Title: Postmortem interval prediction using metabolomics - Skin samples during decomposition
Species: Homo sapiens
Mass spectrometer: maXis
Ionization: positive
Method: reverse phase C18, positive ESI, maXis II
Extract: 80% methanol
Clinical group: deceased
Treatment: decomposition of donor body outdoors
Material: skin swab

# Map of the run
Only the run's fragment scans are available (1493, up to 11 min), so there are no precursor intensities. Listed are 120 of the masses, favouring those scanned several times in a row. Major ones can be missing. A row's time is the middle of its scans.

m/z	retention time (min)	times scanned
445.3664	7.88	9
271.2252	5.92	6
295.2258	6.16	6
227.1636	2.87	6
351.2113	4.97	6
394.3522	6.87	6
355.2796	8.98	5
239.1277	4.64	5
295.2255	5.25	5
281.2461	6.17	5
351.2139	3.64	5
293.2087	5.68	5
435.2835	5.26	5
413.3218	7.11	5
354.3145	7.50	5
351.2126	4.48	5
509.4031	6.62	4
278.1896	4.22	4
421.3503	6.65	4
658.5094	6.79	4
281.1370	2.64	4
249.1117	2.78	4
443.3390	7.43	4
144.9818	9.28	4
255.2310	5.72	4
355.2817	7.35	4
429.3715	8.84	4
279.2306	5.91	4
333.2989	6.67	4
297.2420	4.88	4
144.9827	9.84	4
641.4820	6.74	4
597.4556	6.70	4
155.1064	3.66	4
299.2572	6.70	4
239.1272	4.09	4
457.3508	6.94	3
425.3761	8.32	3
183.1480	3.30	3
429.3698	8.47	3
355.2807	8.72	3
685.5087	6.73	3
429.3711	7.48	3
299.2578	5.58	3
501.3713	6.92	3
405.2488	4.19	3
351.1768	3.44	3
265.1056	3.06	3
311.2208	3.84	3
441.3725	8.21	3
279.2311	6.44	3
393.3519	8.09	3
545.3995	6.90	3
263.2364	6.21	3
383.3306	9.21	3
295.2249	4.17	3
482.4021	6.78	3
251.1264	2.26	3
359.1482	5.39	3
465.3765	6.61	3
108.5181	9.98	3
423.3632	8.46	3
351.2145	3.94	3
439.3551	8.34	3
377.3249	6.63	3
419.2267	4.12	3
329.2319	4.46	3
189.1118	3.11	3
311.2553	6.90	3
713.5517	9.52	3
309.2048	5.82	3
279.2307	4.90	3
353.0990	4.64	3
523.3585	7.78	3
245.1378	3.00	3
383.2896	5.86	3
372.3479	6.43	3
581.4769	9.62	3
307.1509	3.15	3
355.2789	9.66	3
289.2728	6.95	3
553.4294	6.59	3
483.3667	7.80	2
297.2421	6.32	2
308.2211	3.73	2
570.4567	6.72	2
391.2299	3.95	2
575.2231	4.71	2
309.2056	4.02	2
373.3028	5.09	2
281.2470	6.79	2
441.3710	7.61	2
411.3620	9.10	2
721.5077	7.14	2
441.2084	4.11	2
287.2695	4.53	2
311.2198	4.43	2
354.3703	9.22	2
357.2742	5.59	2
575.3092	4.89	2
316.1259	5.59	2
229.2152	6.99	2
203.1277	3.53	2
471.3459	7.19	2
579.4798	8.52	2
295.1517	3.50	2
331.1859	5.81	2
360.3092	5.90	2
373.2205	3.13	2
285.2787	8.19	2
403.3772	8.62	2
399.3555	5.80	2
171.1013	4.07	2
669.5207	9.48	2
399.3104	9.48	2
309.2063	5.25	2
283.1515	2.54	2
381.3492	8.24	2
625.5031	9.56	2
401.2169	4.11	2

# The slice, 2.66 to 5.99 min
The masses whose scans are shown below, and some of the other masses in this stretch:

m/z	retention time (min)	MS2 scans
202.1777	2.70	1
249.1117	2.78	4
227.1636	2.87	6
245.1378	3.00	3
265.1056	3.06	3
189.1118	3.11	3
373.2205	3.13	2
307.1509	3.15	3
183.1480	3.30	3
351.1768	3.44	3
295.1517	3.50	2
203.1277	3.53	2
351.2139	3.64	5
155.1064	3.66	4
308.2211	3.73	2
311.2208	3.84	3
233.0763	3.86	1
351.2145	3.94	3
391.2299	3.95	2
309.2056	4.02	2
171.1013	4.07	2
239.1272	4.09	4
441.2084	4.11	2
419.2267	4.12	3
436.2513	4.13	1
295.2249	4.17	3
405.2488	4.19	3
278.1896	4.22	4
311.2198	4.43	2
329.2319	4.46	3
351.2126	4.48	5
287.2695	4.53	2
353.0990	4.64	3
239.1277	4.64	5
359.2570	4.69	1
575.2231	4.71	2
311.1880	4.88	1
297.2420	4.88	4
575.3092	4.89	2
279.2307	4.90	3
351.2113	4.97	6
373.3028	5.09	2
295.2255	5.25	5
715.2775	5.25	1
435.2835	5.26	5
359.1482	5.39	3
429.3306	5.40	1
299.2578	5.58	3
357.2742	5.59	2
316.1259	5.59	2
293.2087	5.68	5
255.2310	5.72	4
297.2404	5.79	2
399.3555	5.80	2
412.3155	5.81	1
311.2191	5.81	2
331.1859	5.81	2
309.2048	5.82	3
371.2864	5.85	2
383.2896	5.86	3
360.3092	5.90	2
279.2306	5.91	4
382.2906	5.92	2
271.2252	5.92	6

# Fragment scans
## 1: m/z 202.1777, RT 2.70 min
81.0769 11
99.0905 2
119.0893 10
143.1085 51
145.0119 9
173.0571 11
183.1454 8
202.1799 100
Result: Composition C11H24NO2+; not identified further. This scan alone may not settle the call.
Assigned peaks:
143.1085: C8H15O2+ loss of C3H9N
202.1799: C11H24NO2+ precursor

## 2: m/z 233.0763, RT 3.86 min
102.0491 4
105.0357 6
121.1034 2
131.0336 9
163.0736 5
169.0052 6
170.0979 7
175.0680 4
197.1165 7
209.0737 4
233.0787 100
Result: Best ion formula, uncertain: C11H14NaO4+. This ion alone may not settle the call.

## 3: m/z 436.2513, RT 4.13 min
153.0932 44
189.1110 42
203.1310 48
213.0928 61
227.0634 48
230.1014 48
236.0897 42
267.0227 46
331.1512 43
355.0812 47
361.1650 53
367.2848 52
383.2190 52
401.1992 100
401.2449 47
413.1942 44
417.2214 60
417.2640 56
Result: Composition C20H38NO9+; not identified further. This ion alone may not settle the call.

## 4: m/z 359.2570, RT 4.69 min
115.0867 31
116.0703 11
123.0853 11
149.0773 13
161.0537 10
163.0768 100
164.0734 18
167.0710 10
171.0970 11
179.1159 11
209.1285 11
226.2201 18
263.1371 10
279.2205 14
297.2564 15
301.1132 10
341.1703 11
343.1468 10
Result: Best ion formula, uncertain: C23H35O3+. Some main peaks are unassigned, so the spectrum may be mixed.

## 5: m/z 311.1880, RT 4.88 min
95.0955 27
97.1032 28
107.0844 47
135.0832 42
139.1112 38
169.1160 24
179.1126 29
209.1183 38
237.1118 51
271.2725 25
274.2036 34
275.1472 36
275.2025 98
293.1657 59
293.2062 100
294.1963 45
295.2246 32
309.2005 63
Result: Best ion formula, uncertain: C17H27O5+. This scan alone may not settle the call. Some main peaks are unassigned, so the spectrum may be mixed.

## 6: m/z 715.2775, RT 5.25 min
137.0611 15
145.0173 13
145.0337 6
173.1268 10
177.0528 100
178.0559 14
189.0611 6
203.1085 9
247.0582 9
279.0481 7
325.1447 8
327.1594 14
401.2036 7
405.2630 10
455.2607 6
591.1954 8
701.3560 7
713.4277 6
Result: Tentatively COc1cc(C=CC(=O)OCC(Cc2ccc(O)c(OC)c2)C(COC(=O)C=Cc2ccc(O)c(OC)c2)Cc2ccc(O)c(OC)c2)ccc1O (C40H42O12, [M+H]+). This scan alone may not settle the call.
Ranked candidates for C40H42O12 [M+H]+:
COc1cc(C=CC(=O)OCC(Cc2ccc(O)c(OC)c2)C(COC(=O)C=Cc2ccc(O)c(OC)c2)Cc2ccc(O)c(OC)c2)ccc1O 0.58
COc1ccc(C=CC(=O)OCC(Cc2ccc(O)c(OC)c2)C(COC(=O)C=Cc2ccc(O)c(OC)c2)Cc2ccc(O)c(OC)c2)cc1O 0.04
not listed 0.38
Assigned peaks:
137.0611: C8H9O2+
177.0528: C10H9O3+
203.1085: C13H15O2+
247.0582: C13H11O5+
279.0481: C13H11O7+
325.1447: C20H21O4+
327.1594: C20H23O4+

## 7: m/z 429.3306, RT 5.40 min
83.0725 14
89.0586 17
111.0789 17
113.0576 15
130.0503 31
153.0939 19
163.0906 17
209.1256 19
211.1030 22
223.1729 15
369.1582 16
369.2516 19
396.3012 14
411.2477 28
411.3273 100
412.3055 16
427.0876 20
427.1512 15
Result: Precursor loses NH3 to 412.3055. By mass alone: 89.0586 C4H9O2+. Often a marker: 89.0586 (polyethylene glycol unit); isomers are possible.

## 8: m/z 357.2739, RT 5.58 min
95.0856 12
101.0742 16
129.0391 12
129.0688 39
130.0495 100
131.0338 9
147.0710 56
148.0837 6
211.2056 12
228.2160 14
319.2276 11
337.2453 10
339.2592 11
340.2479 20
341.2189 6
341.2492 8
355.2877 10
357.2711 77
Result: [M+H]+ of C19H36N2O4; probably Gln-C14:0, CCCCCCCCCCCCCC(=O)NC(CCC(N)=O)C(=O)O or a near isomer.
Ranked candidates for C19H36N2O4 [M+H]+:
Gln-C14:0, CCCCCCCCCCCCCC(=O)NC(CCC(N)=O)C(=O)O 0.40
5-amino-5-oxo-4-(tetradecanoylamino)pentanoic acid, CCCCCCCCCCCCCC(=O)NC(CCC(=O)O)C(N)=O 0.10
not listed 0.50
Assigned peaks:
95.0856: C7H11+
129.0688: C10H9+
130.0495: C5H8NO3+
131.0338: C5H7O4+
211.2056: C14H27O+ loss of C5H10N2O3
340.2479: C19H34NO4+ loss of NH3
357.2711: C19H37N2O4+ precursor

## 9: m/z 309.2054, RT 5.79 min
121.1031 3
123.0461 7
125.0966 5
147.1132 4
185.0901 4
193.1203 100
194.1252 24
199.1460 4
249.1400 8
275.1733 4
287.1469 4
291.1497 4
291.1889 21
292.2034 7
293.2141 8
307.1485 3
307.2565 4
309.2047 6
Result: Best ion formula, uncertain: C18H29O4+. This scan alone may not settle the call.
Assigned peaks:
125.0966: C8H13O+ loss of C10H16O3
193.1203: C12H17O2+ loss of C6H12O2
309.2047: C18H29O4+ precursor

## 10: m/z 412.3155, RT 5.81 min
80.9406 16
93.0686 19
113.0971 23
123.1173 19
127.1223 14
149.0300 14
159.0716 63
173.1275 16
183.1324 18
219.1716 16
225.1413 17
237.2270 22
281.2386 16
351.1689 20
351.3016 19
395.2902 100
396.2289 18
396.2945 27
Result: Precursor loses NH3 to 395.2902. By mass alone: 127.1223 C7H15N2+, 123.1173 C9H15+.

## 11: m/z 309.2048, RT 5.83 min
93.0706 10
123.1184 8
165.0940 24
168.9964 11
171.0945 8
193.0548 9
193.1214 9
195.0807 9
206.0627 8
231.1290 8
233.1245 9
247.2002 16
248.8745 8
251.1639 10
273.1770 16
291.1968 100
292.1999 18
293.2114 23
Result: Best ion formula, uncertain: C18H29O4+.
Assigned peaks:
93.0706: C7H9+
123.1184: C9H15+ loss of C9H14O4
193.1214: C12H17O2+ loss of C6H12O2
251.1639: C15H23O3+ loss of C3H6O
291.1968: C18H27O3+ loss of H2O

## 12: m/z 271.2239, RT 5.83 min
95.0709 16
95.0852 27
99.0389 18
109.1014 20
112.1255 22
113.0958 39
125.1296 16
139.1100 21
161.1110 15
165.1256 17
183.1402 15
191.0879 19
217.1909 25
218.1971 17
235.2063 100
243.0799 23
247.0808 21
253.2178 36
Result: Composition C16H31O3+; not identified further. This scan alone may not settle the call.
Assigned peaks:
95.0852: C7H11+ loss of C9H20O3
109.1014: C8H13+ loss of C8H18O3
113.0958: C7H13O+ loss of C9H18O2
139.1100: C9H15O+ loss of C7H16O2
235.2063: C16H27O+ loss of 2 H2O
253.2178: C16H29O2+ loss of H2O

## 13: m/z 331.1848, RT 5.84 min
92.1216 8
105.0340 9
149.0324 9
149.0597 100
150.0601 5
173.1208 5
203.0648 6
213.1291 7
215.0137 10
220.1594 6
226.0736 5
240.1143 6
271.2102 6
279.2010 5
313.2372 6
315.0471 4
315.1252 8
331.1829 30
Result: Tentatively 2-(2-heptoxyethoxy)ethyl benzoate, CCCCCCCOCCOCCOC(=O)c1ccccc1 (C18H28O4, [M+Na]+). This scan alone may not settle the call.
Ranked candidates for C18H28O4 [M+Na]+:
2-(2-heptoxyethoxy)ethyl benzoate, CCCCCCCOCCOCCOC(=O)c1ccccc1 0.53
not listed 0.47
Assigned peaks:
105.0340: C7H5O+
149.0597: C9H9O2+ loss of C9H19NaO2
213.1291: C15H17O+

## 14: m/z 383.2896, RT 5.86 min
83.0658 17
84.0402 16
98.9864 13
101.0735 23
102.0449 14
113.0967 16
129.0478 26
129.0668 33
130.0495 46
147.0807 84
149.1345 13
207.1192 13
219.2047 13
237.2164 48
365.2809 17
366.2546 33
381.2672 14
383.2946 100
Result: C21H39N2O4+; most likely C21H38N2O4 as [M+H]+. No structure assigned.

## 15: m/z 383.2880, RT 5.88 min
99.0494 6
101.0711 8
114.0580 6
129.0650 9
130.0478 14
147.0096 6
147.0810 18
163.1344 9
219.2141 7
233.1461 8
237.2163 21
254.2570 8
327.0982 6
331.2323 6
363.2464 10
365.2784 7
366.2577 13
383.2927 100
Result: Best ion formula, uncertain: C21H39N2O4+.

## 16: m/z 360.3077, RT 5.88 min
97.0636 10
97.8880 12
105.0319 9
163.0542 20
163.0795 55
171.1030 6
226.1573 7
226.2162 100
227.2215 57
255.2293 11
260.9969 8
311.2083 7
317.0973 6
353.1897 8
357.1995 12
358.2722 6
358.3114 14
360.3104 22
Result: Best ion formula, uncertain: C20H42NO4+. This scan alone may not settle the call.

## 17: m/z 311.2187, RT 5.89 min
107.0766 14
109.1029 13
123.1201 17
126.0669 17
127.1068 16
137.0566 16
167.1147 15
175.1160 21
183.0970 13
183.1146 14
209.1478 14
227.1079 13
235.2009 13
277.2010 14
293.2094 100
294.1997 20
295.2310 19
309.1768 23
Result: Composition C18H31O4+; not identified further. This scan alone may not settle the call. Some main peaks are unassigned, so the spectrum may be mixed.

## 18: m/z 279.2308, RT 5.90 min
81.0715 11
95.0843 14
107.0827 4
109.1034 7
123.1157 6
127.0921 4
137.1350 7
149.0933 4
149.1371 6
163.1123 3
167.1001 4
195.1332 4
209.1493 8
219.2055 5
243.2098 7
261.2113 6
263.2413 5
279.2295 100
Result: Composition C18H31O2+; not identified further.

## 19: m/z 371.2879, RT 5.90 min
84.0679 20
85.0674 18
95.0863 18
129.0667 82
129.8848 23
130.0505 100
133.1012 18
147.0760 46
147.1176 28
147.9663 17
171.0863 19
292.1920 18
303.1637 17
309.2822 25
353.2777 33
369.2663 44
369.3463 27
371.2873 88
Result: Precursor loses H2O to 353.2777. By mass alone: 147.1176 C11H15+, 95.0863 C7H11+.

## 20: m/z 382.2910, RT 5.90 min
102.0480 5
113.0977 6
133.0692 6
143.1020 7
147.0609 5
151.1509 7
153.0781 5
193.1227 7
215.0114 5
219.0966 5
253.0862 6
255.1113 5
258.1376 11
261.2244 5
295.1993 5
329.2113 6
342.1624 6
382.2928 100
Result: Best ion formula, uncertain: C20H41NNaO4+. This ion alone may not settle the call.

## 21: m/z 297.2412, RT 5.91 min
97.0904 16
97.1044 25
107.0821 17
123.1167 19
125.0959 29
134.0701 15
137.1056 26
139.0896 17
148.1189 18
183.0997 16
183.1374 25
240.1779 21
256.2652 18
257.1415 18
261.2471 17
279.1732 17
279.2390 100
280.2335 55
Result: Best ion formula, uncertain: C18H33O3+. This scan alone may not settle the call. Some main peaks are unassigned, so the spectrum may be mixed.

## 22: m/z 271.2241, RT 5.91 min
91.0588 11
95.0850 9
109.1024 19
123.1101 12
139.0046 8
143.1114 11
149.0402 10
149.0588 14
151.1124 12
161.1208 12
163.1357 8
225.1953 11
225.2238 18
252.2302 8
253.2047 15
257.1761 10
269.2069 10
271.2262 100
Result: Best ion formula, uncertain: C16H31O3+. This scan alone may not settle the call.

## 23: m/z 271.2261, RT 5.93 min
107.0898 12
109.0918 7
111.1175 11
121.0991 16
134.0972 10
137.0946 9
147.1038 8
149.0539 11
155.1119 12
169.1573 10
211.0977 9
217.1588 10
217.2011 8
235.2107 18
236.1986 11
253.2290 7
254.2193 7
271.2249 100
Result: Best ion formula, uncertain: C16H31O3+. This scan alone may not settle the call.

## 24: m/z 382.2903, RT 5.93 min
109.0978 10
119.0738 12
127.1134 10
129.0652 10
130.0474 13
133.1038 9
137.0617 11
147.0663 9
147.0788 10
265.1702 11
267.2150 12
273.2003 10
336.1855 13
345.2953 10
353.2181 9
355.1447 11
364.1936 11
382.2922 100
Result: Best ion formula, uncertain: C20H41NNaO4+. This ion alone may not settle the call.

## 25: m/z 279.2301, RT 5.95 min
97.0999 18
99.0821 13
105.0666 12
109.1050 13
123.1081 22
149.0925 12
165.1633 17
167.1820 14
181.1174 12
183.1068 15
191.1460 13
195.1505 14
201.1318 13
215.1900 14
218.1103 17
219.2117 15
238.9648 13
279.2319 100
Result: Best ion formula, uncertain: C18H31O2+. Some main peaks are unassigned, so the spectrum may be mixed.

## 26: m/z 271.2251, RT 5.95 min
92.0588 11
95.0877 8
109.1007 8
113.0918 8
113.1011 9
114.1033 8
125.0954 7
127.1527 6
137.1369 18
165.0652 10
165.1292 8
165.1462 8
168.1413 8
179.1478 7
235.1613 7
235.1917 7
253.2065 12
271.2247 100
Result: Best ion formula, uncertain: C16H31O3+. This scan alone may not settle the call.

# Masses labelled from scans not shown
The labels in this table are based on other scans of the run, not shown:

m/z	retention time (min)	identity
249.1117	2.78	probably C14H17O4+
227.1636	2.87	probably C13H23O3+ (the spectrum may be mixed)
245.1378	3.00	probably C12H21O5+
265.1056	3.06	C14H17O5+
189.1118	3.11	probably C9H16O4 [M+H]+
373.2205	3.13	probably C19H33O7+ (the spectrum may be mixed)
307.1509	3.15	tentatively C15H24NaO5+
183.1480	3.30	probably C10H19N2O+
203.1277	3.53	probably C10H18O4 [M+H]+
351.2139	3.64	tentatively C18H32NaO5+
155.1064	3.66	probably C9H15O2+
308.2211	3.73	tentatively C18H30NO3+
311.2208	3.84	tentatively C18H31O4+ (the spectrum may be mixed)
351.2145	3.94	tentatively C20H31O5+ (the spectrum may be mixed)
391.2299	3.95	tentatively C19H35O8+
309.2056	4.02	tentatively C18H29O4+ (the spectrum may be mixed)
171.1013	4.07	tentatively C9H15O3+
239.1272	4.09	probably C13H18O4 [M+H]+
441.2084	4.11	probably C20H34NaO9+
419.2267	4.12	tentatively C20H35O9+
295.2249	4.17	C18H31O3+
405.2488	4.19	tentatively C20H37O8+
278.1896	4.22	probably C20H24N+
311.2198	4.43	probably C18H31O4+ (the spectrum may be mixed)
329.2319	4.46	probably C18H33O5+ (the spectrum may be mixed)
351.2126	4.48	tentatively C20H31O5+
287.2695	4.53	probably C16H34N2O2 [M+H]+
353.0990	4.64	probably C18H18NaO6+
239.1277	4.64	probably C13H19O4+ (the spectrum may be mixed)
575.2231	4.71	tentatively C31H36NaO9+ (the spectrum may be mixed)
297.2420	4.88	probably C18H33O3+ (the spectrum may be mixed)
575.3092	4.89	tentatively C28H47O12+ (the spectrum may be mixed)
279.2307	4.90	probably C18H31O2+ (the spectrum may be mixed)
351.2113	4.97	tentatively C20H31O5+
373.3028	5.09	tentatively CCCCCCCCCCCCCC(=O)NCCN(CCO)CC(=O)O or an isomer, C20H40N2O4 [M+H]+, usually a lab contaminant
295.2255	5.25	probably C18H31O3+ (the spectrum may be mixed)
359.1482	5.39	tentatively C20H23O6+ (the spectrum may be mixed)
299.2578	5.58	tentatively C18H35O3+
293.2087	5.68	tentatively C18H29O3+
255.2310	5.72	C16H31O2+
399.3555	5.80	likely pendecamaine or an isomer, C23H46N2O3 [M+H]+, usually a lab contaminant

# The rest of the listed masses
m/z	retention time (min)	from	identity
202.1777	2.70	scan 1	probably C11H24NO2+
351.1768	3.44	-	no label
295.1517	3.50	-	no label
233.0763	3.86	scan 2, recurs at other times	tentatively C11H14NaO4+ (perhaps background, or a peak's tail)
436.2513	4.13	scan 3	probably C20H38NO9+
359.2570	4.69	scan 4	tentatively C23H35O3+ (the spectrum may be mixed)
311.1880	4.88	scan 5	tentatively C17H27O5+ (the spectrum may be mixed)
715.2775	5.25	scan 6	tentatively COc1cc(C=CC(=O)OCC(Cc2ccc(O)c(OC)c2)C(COC(=O)C=Cc2ccc(O)c(OC)c2)Cc2ccc(O)c(OC)c2)ccc1O, C40H42O12 [M+H]+
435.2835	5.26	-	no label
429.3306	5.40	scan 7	no label
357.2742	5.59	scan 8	likely Gln-C14:0 or an isomer, C19H36N2O4 [M+H]+
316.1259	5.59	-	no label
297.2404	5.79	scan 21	tentatively C18H33O3+ (the spectrum may be mixed)
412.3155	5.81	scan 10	no label
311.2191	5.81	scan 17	probably C18H31O4+ (the spectrum may be mixed)
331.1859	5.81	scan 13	tentatively 2-(2-heptoxyethoxy)ethyl benzoate, C18H28O4 [M+Na]+, usually a lab contaminant
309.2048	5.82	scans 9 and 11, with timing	probably [M+H]+ of the molecule that gives 331.1859 (tentatively 2-(2-heptoxyethoxy)ethyl benzoate), usually a lab contaminant
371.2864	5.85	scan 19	no label
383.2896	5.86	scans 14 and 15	probably C21H38N2O4 [M+H]+
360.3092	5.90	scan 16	tentatively C20H42NO4+
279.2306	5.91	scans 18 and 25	probably C18H31O2+
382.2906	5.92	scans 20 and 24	tentatively C20H41NNaO4+
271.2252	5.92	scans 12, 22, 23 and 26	probably C16H31O3+

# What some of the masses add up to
- At 5.81 min, 2 masses probably come from one molecule, tentatively 2-(2-heptoxyethoxy)ethyl benzoate (C18H28O4), usually a lab contaminant: 331.1859 [M+Na]+ and 309.2048 [M+H]+.